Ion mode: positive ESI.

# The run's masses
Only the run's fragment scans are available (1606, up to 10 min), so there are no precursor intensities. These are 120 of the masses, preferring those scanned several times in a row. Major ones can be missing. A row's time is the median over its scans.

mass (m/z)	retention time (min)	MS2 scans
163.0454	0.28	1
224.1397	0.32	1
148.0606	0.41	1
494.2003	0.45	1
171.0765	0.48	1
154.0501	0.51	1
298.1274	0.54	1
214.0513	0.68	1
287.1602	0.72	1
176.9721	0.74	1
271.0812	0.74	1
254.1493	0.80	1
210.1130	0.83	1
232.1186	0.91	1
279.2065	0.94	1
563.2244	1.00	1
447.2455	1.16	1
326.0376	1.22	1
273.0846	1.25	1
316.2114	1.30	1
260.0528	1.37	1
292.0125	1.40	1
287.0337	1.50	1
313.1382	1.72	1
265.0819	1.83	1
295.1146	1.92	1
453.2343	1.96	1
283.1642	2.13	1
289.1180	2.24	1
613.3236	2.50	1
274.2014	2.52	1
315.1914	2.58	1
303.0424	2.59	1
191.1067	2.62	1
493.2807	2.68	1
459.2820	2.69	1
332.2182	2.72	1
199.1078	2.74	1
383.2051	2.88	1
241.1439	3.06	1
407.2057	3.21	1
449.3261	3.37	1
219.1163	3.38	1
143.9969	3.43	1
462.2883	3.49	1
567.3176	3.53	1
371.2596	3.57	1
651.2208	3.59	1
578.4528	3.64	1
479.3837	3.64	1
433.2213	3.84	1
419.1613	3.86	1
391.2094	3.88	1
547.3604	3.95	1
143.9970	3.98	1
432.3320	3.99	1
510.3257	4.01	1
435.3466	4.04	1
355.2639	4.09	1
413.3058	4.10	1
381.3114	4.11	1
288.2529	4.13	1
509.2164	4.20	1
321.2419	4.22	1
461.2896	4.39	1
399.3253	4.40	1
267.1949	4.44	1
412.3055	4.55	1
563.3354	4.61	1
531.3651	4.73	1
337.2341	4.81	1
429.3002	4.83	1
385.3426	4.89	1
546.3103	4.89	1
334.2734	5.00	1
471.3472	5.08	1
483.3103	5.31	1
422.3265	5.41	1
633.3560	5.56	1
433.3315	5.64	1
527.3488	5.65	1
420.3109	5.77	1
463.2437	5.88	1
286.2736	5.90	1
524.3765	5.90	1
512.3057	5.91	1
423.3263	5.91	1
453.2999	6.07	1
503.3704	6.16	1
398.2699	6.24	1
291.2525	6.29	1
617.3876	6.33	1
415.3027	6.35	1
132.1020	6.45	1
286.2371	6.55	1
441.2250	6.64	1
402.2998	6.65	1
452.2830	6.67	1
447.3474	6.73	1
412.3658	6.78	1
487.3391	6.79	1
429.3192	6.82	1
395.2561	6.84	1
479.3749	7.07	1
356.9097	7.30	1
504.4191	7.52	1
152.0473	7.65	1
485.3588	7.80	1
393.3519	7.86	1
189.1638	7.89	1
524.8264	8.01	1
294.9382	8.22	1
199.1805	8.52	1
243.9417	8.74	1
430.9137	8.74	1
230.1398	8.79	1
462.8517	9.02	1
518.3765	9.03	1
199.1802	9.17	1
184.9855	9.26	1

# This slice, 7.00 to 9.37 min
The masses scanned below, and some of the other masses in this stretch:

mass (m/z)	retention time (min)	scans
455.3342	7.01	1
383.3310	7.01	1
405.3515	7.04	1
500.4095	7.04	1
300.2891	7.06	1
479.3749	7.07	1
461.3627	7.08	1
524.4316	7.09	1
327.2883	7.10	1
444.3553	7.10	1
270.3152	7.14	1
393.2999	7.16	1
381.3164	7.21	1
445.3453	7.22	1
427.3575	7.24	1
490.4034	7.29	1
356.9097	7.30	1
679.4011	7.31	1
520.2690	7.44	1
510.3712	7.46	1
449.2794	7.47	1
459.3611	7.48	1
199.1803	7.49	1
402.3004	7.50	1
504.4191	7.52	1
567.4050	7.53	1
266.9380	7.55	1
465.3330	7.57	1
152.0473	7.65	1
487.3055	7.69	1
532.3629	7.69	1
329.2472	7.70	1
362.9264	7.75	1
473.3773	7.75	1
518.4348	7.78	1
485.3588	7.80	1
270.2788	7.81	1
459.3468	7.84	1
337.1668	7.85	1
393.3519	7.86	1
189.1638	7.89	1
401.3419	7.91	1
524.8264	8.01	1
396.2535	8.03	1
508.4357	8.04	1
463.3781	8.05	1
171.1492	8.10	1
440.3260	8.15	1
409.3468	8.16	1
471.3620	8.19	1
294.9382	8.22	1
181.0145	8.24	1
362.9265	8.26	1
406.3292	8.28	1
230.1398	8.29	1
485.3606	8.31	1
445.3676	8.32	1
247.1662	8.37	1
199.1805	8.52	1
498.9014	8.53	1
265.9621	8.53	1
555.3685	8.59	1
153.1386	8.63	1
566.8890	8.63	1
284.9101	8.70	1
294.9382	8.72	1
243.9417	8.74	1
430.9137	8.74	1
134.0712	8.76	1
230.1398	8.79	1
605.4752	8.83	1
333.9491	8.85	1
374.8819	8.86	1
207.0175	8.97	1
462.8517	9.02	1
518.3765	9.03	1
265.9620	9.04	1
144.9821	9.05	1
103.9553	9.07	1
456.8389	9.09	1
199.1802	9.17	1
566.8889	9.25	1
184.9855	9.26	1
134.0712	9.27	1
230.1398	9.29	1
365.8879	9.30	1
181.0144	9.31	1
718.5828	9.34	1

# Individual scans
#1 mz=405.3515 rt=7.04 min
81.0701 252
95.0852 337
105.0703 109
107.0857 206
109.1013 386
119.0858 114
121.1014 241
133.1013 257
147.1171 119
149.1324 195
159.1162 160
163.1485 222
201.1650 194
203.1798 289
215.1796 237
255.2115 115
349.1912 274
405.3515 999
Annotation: Composition C30H45+; not identified further.
Peaks: 405.3515 = precursor; 255.2115 = C19H27+; 215.1796 = C16H23+; 203.1798 = C15H23+; 201.1650 = C15H21+; 163.1485 = C12H19+; 159.1162 = C12H15+; 149.1324 = C11H17+; 147.1171 = C11H15+; 133.1013 = C10H13+; 121.1014 = C9H13+; 119.0858 = C9H11+; 109.1013 = C8H13+; 107.0857 = C8H11+; 105.0703 = C8H9+; 95.0852 = C7H11+; 81.0701 = C6H9+

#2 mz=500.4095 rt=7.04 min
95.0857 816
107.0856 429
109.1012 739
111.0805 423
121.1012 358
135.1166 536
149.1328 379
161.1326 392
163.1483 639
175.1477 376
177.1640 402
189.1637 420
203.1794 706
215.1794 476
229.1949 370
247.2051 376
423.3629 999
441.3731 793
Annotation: Ion formula probably C32H54NO3+.
Peaks: 441.3731 = C30H49O2+ (loss of C2H5NO); 423.3629 = C30H47O+ (loss of C2H7NO2); 247.2051 = C17H27O+; 229.1949 = C17H25+; 215.1794 = C16H23+; 203.1794 = C15H23+; 189.1637 = C14H21+; 177.1640 = C13H21+; 175.1477 = C13H19+; 163.1483 = C12H19+; 161.1326 = C12H17+; 149.1328 = C11H17+; 135.1166 = C10H15+; 121.1012 = C9H13+; 111.0805 = C7H11O+; 109.1012 = C8H13+; 107.0856 = C8H11+; 95.0857 = C7H11+

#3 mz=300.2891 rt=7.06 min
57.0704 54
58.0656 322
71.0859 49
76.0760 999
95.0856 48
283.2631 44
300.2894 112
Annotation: Composition C18H38NO2+; not identified further.
Peaks: 300.2894 = precursor; 283.2631 = C18H35O2+ (loss of NH3); 95.0856 = C7H11+; 76.0760 = C3H10NO+; 71.0859 = C5H11+; 58.0656 = C3H8N+; 57.0704 = C4H9+

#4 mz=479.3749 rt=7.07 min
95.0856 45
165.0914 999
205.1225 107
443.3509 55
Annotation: Likely formula C29H50O5 ([M+H]+, ion C29H51O5+). Likely class: Prenol lipids.
Peaks: 443.3509 = C29H47O3+ (loss of 2 H2O); 205.1225 = C13H17O2+; 165.0914 = C10H13O2+; 95.0856 = C7H11+
Ranked candidates for C29H50O5 [M+H]+: Cc1c(C)c2c(c(C)c1O)CCC(C)(CCCC(C)CCCC(C)(O)CCC(O)C(C)(C)O)O2 49%; CCC(O)C(O)CCC(C)(O)CCCC(C)CCCC1(C)CCc2c(C)c(O)c(C)c(C)c2O1 9%; Cc1c(C)c2c(c(C)c1O)CCC(C)(CCCC(CO)CCCC(CO)CCCC(C)CO)O2 7%; something else 35%

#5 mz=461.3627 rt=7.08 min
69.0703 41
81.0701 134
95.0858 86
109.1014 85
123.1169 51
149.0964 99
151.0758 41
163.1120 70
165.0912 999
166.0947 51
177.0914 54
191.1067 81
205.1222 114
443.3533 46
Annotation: Composition C29H49O4+; not identified further. Likely class: Prenol lipids.
Peaks: 443.3533 = C29H47O3+ (loss of H2O); 205.1222 = C13H17O2+; 191.1067 = C12H15O2+; 177.0914 = C11H13O2+; 165.0912 = C10H13O2+; 163.1120 = C11H15O+; 151.0758 = C9H11O2+; 149.0964 = C10H13O+; 123.1169 = C9H15+; 109.1014 = C8H13+; 95.0858 = C7H11+; 81.0701 = C6H9+; 69.0703 = C5H9+

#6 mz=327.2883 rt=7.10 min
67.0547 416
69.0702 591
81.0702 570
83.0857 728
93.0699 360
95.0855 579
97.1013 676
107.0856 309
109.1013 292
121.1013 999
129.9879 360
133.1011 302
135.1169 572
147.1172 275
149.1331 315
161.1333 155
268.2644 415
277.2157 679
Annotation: Likely formula C20H38O3 ([M+H]+, ion C20H39O3+).
Peaks: 161.1333 = C12H17+; 149.1331 = C11H17+; 147.1172 = C11H15+; 135.1169 = C10H15+; 133.1011 = C10H13+; 121.1013 = C9H13+; 109.1013 = C8H13+; 107.0856 = C8H11+; 97.1013 = C7H13+; 95.0855 = C7H11+; 93.0699 = C7H9+; 83.0857 = C6H11+; 81.0702 = C6H9+; 69.0702 = C5H9+; 67.0547 = C5H7+

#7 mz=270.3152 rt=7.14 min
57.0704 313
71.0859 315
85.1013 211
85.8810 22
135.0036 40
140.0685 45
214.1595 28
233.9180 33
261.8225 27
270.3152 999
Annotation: Composition C18H40N+; not identified further.
Peaks: 270.3152 = precursor; 85.1013 = C6H13+; 71.0859 = C5H11+; 57.0704 = C4H9+

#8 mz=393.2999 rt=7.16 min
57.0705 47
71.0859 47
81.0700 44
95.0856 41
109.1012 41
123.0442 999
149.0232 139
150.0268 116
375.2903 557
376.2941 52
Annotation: Likely formula C24H40O4 ([M+H]+, ion C24H41O4+).
Peaks: 375.2903 = C24H39O3+ (loss of H2O); 149.0232 = C8H5O3+; 123.0442 = C7H7O2+; 109.1012 = C8H13+; 95.0856 = C7H11+; 81.0700 = C6H9+; 71.0859 = C5H11+; 57.0705 = C4H9+
Ranked candidates for C24H40O4 [M+H]+: O=C(O)CCCCCCCCCCCCCCCCCc1cc(O)cc(O)c1 (in silico) 7%; Dihydromerulinic acid A, CCCCCCCCCCCCCCCCCc1cc(O)cc(O)c1C(=O)O 6%; 18-(2,6-dihydroxyphenyl)octadecanoic acid, O=C(O)CCCCCCCCCCCCCCCCCc1c(O)cccc1O 3%; something else 84%

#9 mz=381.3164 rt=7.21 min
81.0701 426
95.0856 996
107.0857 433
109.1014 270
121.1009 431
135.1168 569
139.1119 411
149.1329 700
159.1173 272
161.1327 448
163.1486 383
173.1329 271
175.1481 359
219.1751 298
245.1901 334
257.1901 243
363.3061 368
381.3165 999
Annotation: Composition C27H41O+; not identified further.
Peaks: 381.3165 = precursor; 363.3061 = C27H39+ (loss of H2O); 257.1901 = C18H25O+; 245.1901 = C17H25O+; 219.1751 = C15H23O+; 175.1481 = C13H19+; 173.1329 = C13H17+; 163.1486 = C12H19+; 161.1327 = C12H17+; 159.1173 = C12H15+; 149.1329 = C11H17+; 139.1119 = C9H15O+; 135.1168 = C10H15+; 121.1009 = C9H13+; 109.1014 = C8H13+; 107.0857 = C8H11+; 95.0856 = C7H11+; 81.0701 = C6H9+

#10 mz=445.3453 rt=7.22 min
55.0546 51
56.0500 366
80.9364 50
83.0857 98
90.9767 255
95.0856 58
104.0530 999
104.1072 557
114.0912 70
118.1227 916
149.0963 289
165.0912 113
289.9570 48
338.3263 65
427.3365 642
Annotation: Ion formula probably C24H49N2O3S+.
Peaks: 427.3365 = C24H47N2O2S+ (loss of H2O); 165.0912 = C10H13O2+; 149.0963 = C10H13O+; 118.1227 = C6H16NO+; 114.0912 = C6H12NO+; 104.1072 = C5H14NO+; 104.0530 = C4H10NS+; 95.0856 = C7H11+; 83.0857 = C6H11+; 56.0500 = C3H6N+; 55.0546 = C4H7+
Ranked candidates for C24H48N2O3S [M+H]+: CCCCCCCCCCCCCC(=O)NC(CCSC)C(=O)NC(CO)C(C)C (in silico) 17%; something else 83%

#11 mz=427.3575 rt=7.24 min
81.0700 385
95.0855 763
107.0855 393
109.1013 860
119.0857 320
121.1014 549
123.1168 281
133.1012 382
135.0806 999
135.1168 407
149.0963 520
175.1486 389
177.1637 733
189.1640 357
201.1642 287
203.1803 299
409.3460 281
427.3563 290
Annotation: Level 4: C29H47O2+.
Peaks: 427.3563 = precursor; 409.3460 = C29H45O+ (loss of H2O); 203.1803 = C15H23+; 201.1642 = C15H21+; 189.1640 = C14H21+; 177.1637 = C13H21+; 175.1486 = C13H19+; 149.0963 = C10H13O+; 135.1168 = C10H15+; 135.0806 = C9H11O+; 133.1012 = C10H13+; 123.1168 = C9H15+; 121.1014 = C9H13+; 119.0857 = C9H11+; 109.1013 = C8H13+; 107.0855 = C8H11+; 95.0855 = C7H11+; 81.0700 = C6H9+

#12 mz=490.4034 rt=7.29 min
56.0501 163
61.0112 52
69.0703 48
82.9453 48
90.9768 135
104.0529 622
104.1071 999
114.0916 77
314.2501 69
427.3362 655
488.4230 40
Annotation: Fragments with one fitting formula: 114.0916 C6H12NO+, 104.1071 C5H14NO+, 56.0501 C3H6N+. Commonly read as 104.1071 (choline), though other structures fit.

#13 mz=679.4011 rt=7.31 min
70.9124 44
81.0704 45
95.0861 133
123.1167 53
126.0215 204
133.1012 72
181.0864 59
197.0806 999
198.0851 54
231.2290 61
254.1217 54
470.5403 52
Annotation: Fragments with one fitting formula: 133.1012 C10H13+, 123.1167 C9H15+, 95.0861 C7H11+.

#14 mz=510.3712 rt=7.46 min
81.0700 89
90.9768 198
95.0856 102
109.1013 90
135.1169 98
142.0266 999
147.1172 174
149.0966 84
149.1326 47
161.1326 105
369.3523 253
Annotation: [M+H]+ of C29H52NO4P; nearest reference CC(C)CCCC(C)C1CCC2C3CC=C4CC(OP(=O)(O)OCCN)CCC4(C)C3CCC12C, or a close isomer.
Peaks: 369.3523 = C27H45+; 161.1326 = C12H17+; 149.1326 = C11H17+; 147.1172 = C11H15+; 142.0266 = C2H9NO4P+; 135.1169 = C10H15+; 109.1013 = C8H13+; 95.0856 = C7H11+; 81.0700 = C6H9+

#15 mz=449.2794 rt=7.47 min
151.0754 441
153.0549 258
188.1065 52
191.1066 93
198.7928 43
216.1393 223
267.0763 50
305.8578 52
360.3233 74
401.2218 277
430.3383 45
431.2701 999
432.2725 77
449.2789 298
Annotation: Composition C28H37N2O3+; not identified further.
Peaks: 449.2789 = precursor; 431.2701 = C28H35N2O2+ (loss of H2O); 401.2218 = C26H29N2O2+; 267.0763 = C15H11N2O3+; 216.1393 = C14H18NO+; 191.1066 = C12H15O2+; 188.1065 = C12H14NO+; 153.0549 = C8H9O3+; 151.0754 = C9H11O2+

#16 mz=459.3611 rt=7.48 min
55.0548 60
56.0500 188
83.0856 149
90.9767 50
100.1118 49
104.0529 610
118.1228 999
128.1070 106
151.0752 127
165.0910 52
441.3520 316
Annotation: Likely formula C25H50N2O3S ([M+H]+, ion C25H51N2O3S+).
Peaks: 441.3520 = C25H49N2O2S+ (loss of H2O); 165.0910 = C10H13O2+; 151.0752 = C9H11O2+; 128.1070 = C7H14NO+; 118.1228 = C6H16NO+; 104.0529 = C4H10NS+; 100.1118 = C6H14N+; 83.0856 = C6H11+; 56.0500 = C3H6N+; 55.0548 = C4H7+
Ranked candidates for C25H50N2O3S [M+H]+: CCCCCCCCCCCCCC(=O)NC(CCSC)C(=O)NC(CO)CC(C)C (in silico) 10%; something else 90%

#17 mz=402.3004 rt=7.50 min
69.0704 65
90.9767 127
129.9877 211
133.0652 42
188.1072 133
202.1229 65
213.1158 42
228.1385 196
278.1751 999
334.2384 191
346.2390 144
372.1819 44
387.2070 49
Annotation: Likely formula C25H39NO3 ([M+H]+, ion C25H40NO3+).
Peaks: 346.2390 = C21H32NO3+ (loss of C4H8); 334.2384 = C20H32NO3+ (loss of C5H8); 278.1751 = C16H24NO3+; 228.1385 = C15H18NO+; 202.1229 = C13H16NO+; 188.1072 = C12H14NO+; 133.0652 = C9H9O+; 69.0704 = C5H9+
Ranked candidates for C25H39NO3 [M+H]+: CCCCCC1=C(NCC(C)C)C(O)=C(CC=C(C)CCC=C(C)C)C(=O)C1=O 42%; CCCCCC1=C(NCCCC)C(O)=C(CC=C(C)CCC=C(C)C)C(=O)C1=O 25%; CCCCCc1cc(O)c(CC=C(C)CCC=C(C)C)c(O)c1C(=O)NC(C)C 5%; something else 28%

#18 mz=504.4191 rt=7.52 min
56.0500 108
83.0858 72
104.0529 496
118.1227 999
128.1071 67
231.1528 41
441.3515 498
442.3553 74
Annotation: Fragments with one fitting formula: 118.1227 C6H16NO+, 83.0858 C6H11+, 56.0500 C3H6N+. Ranked ion formulas (unconfirmed): C27H58N3O3S+, score 0.18.

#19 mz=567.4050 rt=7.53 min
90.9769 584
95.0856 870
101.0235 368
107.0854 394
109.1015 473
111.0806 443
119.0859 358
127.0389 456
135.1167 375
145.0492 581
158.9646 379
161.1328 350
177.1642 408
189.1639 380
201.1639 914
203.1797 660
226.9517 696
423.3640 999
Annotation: Composition C36H55O5+; not identified further. Likely class: Prenol lipids.
Peaks: 423.3640 = C30H47O+; 203.1797 = C15H23+; 201.1639 = C15H21+; 189.1639 = C14H21+; 177.1642 = C13H21+; 161.1328 = C12H17+; 145.0492 = C6H9O4+; 135.1167 = C10H15+; 127.0389 = C6H7O3+; 119.0859 = C9H11+; 111.0806 = C7H11O+; 109.1015 = C8H13+; 107.0854 = C8H11+; 101.0235 = C4H5O3+; 95.0856 = C7H11+

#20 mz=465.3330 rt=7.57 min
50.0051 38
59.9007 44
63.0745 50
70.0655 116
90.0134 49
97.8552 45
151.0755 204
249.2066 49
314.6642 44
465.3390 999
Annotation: Fragments with one fitting formula: 70.0655 C4H8N+. Commonly read as 70.0655 (proline immonium), though other structures fit. Ranked ion formulas (unconfirmed): C26H45N2O5+, score 0.12.

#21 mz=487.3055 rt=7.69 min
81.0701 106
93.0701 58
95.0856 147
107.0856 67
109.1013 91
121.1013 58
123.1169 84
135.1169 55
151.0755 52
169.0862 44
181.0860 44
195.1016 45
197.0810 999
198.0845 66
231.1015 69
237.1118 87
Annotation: Composition C29H43O6+; not identified further.
Peaks: 237.1118 = C13H17O4+; 231.1015 = C14H15O3+; 197.0810 = C10H13O4+; 195.1016 = C11H15O3+; 181.0860 = C10H13O3+; 169.0862 = C9H13O3+; 151.0755 = C9H11O2+; 135.1169 = C10H15+; 123.1169 = C9H15+; 121.1013 = C9H13+; 109.1013 = C8H13+; 107.0856 = C8H11+; 95.0856 = C7H11+; 93.0701 = C7H9+; 81.0701 = C6H9+

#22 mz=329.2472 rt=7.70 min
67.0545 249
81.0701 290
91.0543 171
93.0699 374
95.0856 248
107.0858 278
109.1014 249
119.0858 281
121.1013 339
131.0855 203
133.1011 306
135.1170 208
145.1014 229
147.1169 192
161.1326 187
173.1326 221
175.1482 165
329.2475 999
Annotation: Composition C22H33O2+; not identified further. Likely class: Fatty Acyls.
Peaks: 329.2475 = precursor; 175.1482 = C13H19+; 173.1326 = C13H17+; 161.1326 = C12H17+; 147.1169 = C11H15+; 145.1014 = C11H13+; 135.1170 = C10H15+; 133.1011 = C10H13+; 131.0855 = C10H11+; 121.1013 = C9H13+; 119.0858 = C9H11+; 109.1014 = C8H13+; 107.0858 = C8H11+; 95.0856 = C7H11+; 93.0699 = C7H9+; 91.0543 = C7H7+; 81.0701 = C6H9+; 67.0545 = C5H7+

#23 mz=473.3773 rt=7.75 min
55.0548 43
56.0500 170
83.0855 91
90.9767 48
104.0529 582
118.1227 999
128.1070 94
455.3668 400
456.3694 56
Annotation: Precursor loses H2O to 455.3668. Ranked ion formulas (unconfirmed): C26H53N2O3S+, score 0.68. Top candidate: [M+H]+ of C26H52N2O3S. If C26H53N2O3S+: assigned product ions: 455.3668 C26H51N2O2S+, 128.1070 C7H14NO+, 118.1227 C6H16NO+, 104.0529 C4H10NS+, 83.0855 C6H11+, 56.0500 C3H6N+, 55.0548 C4H7+.

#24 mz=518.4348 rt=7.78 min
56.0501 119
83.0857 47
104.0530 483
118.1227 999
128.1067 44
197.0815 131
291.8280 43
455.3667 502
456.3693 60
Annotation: Fragments with one fitting formula: 118.1227 C6H16NO+, 56.0501 C3H6N+.

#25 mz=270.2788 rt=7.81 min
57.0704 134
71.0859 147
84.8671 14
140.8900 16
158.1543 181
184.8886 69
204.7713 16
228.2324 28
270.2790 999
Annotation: Likely formula C17H35NO ([M+H]+, ion C17H36NO+).
Peaks: 270.2790 = precursor; 228.2324 = C14H30NO+ (loss of C3H6); 158.1543 = C9H20NO+; 71.0859 = C5H11+; 57.0704 = C4H9+
Ranked candidates for C17H35NO [M+H]+: N,N-bis(2-ethylhexyl)formamide, CCCCC(CC)CN(C=O)CC(CC)CCCC 28%; N,N-dioctylformamide, CCCCCCCCN(C=O)CCCCCCCC 6%; N-octylnonanamide, CCCCCCCCNC(=O)CCCCCCCC 4%; something else 62%

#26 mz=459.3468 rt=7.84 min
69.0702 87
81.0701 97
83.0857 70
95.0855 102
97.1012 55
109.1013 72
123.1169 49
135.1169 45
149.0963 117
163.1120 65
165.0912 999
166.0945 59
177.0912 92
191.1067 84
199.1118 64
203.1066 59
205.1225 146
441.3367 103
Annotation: Composition C29H47O4+; not identified further.
Peaks: 441.3367 = C29H45O3+ (loss of H2O); 205.1225 = C13H17O2+; 203.1066 = C13H15O2+; 199.1118 = C14H15O+; 191.1067 = C12H15O2+; 177.0912 = C11H13O2+; 165.0912 = C10H13O2+; 163.1120 = C11H15O+; 149.0963 = C10H13O+; 135.1169 = C10H15+; 123.1169 = C9H15+; 109.1013 = C8H13+; 97.1012 = C7H13+; 95.0855 = C7H11+; 83.0857 = C6H11+; 81.0701 = C6H9+; 69.0702 = C5H9+

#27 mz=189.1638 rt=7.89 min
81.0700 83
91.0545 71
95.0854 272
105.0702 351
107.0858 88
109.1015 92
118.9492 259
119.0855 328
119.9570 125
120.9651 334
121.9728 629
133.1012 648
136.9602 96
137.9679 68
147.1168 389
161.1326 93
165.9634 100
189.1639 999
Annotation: Composition C14H21+; not identified further.
Peaks: 189.1639 = precursor; 161.1326 = C12H17+ (loss of C2H4); 147.1168 = C11H15+ (loss of C3H6); 133.1012 = C10H13+ (loss of C4H8); 119.0855 = C9H11+ (loss of C5H10); 109.1015 = C8H13+ (loss of C6H8); 107.0858 = C8H11+ (loss of C6H10); 105.0702 = C8H9+ (loss of C6H12); 95.0854 = C7H11+ (loss of C7H10); 91.0545 = C7H7+ (loss of C7H14); 81.0700 = C6H9+

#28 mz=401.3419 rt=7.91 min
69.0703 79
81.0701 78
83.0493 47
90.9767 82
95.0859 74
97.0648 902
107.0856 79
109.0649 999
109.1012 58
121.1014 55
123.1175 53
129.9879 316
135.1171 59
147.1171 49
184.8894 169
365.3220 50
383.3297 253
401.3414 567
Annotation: Likely formula C27H44O2 ([M+H]+, ion C27H45O2+). Likely class: Steroids and steroid derivatives.
Peaks: 401.3414 = precursor; 383.3297 = C27H43O+ (loss of H2O); 365.3220 = C27H41+ (loss of 2 H2O); 147.1171 = C11H15+; 135.1171 = C10H15+; 123.1175 = C9H15+; 121.1014 = C9H13+; 109.1012 = C8H13+; 109.0649 = C7H9O+; 107.0856 = C8H11+; 97.0648 = C6H9O+; 95.0859 = C7H11+; 83.0493 = C5H7O+; 81.0701 = C6H9+; 69.0703 = C5H9+
Ranked candidates for C27H44O2 [M+H]+: CC(C)CC(O)CC(C)C1CCC2C3CCC4=CC(=O)CCC4(C)C3CCC12C 18%; 3-oxocholest-4-en-26-ol, CC(CO)CCCC(C)C1CCC2C3CCC4=CC(=O)CCC4(C)C3CCC12C 16%; 25-Hydroxycholest-4-en-3-one, CC(CCCC(C)(C)O)C1CCC2C3CCC4=CC(=O)CCC4(C)C3CCC12C 7%; CC(C)CCC(O)C(C)C1CCC2C3CCC4=CC(=O)CCC4(C)C3CCC12C 5%; CC(C)C(O)CCC(C)C1CCC2C3CCC4=CC(=O)CCC4(C)C3CCC12C (in silico) 3%; something else 51%

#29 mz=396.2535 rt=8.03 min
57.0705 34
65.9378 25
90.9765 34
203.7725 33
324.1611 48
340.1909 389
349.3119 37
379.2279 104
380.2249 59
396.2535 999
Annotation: Composition C25H34NO3+; not identified further.
Peaks: 396.2535 = precursor; 379.2279 = C25H31O3+ (loss of NH3); 340.1909 = C21H26NO3+ (loss of C4H8); 324.1611 = C20H22NO3+ (loss of C5H12); 57.0705 = C4H9+

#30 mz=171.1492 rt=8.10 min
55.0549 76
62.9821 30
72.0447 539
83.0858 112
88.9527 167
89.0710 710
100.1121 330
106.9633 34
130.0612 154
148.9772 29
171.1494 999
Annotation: Likely formula C9H18N2O ([M+H]+, ion C9H19N2O+).
Peaks: 171.1494 = precursor; 100.1121 = C6H14N+ (loss of C3H5NO); 89.0710 = C3H9N2O+ (loss of C6H10); 83.0858 = C6H11+ (loss of C3H8N2O); 72.0447 = C3H6NO+ (loss of C6H13N); 55.0549 = C4H7+

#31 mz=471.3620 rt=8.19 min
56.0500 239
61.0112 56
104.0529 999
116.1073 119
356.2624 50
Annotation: Ranked ion formulas (unconfirmed): C26H51N2O3S+, score 0.67. Top candidate: [M+H]+ of C26H50N2O3S. If C26H51N2O3S+: fragments: 356.2624 C20H38NO2S+, 116.1073 C6H14NO+, 104.0529 C4H10NS+, 61.0112 C2H5S+, 56.0500 C3H6N+.

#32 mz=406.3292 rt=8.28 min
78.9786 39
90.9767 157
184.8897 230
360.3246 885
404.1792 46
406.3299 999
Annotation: Likely formula C23H45NO3 ([M+Na]+, ion C23H45NNaO3+). Another ion of the same compound would help confirm this.
Peaks: 406.3299 = precursor; 360.3246 = C22H43NNaO+ (loss of CH2O2); 78.9786 = C2NaO2+

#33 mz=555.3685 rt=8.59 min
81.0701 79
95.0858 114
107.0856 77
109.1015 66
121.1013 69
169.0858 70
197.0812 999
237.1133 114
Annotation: Composition C34H51O6+; not identified further.
Peaks: 237.1133 = C13H17O4+; 197.0812 = C10H13O4+; 169.0858 = C9H13O3+; 121.1013 = C9H13+; 109.1015 = C8H13+; 107.0856 = C8H11+; 95.0858 = C7H11+; 81.0701 = C6H9+

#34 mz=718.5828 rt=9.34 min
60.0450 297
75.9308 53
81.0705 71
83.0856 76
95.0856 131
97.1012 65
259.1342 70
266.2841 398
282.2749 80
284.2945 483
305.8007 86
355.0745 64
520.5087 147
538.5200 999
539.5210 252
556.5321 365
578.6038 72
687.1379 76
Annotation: Likely formula C40H79NO9 ([M+H]+, ion C40H80NO9+).
Peaks: 556.5321 = C34H70NO4+; 538.5200 = C34H68NO3+; 520.5087 = C34H66NO2+; 284.2945 = C18H38NO+; 266.2841 = C18H36N+; 259.1342 = C16H19O3+; 97.1012 = C7H13+; 95.0856 = C7H11+; 83.0856 = C6H11+; 81.0705 = C6H9+; 60.0450 = C2H6NO+

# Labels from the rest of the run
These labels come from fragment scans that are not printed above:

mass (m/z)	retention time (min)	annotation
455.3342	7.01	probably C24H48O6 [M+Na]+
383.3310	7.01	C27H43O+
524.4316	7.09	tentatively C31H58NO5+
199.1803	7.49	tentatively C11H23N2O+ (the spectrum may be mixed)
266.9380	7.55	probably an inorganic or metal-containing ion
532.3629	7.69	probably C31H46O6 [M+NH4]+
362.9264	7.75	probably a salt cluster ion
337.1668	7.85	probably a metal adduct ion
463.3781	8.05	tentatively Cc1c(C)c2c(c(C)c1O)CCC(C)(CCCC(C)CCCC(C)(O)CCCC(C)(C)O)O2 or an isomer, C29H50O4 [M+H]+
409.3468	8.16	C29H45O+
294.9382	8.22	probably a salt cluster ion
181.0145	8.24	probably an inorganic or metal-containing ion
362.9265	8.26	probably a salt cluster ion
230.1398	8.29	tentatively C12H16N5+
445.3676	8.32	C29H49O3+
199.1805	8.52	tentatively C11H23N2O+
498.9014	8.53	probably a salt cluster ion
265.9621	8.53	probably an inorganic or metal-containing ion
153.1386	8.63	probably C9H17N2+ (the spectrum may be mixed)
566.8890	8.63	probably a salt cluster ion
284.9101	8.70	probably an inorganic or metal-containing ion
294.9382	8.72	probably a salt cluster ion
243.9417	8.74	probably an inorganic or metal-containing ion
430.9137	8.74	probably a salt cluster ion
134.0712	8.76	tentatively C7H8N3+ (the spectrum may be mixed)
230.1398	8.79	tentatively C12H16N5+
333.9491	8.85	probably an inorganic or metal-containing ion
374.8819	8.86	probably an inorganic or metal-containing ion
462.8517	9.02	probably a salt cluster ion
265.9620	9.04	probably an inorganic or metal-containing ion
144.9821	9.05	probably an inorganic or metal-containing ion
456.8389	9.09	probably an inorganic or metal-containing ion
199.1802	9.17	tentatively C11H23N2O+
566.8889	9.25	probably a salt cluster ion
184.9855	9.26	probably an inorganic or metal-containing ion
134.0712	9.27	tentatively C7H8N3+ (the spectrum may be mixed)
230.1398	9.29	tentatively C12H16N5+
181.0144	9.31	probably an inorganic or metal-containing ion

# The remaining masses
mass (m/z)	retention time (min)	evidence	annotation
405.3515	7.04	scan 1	C30H45+
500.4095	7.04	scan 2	tentatively C32H54NO3+
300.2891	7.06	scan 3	C18H38NO2+
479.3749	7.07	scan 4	probably C29H50O5 [M+H]+
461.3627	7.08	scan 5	C29H49O4+
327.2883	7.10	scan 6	probably C20H38O3 [M+H]+
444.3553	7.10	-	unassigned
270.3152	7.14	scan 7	C18H40N+
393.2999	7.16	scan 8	probably C24H40O4 [M+H]+
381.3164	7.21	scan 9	C27H41O+
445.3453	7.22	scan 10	tentatively C24H49N2O3S+
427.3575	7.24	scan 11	C29H47O2+
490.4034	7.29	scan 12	unassigned
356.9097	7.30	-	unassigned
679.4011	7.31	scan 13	unassigned
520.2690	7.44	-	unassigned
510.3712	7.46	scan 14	tentatively CC(C)CCCC(C)C1CCC2C3CC=C4CC(OP(=O)(O)OCCN)CCC4(C)C3CCC12C or an isomer, C29H52NO4P [M+H]+
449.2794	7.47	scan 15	C28H37N2O3+
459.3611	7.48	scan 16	probably C25H50N2O3S [M+H]+
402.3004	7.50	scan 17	probably C25H39NO3 [M+H]+
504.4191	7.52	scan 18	unassigned
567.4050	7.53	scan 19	C36H55O5+
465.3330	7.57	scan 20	unassigned
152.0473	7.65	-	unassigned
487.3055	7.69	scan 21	C29H43O6+
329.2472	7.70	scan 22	C22H33O2+
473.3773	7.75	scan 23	unassigned
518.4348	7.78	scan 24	unassigned
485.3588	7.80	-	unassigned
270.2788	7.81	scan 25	probably C17H35NO [M+H]+
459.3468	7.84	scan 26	C29H47O4+
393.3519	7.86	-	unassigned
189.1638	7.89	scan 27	C14H21+
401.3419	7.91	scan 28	probably C27H44O2 [M+H]+
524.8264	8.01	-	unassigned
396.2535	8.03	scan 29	C25H34NO3+
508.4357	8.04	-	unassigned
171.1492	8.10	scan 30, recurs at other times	probably C9H18N2O [M+H]+ (perhaps background, or a peak's tail)
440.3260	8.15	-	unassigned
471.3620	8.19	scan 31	unassigned
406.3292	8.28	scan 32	probably C23H45NO3 [M+Na]+
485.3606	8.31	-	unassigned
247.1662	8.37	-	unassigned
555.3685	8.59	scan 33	C34H51O6+
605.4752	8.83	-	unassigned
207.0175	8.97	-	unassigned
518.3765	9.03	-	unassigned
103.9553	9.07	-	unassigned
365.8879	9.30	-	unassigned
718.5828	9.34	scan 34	probably C40H79NO9 [M+H]+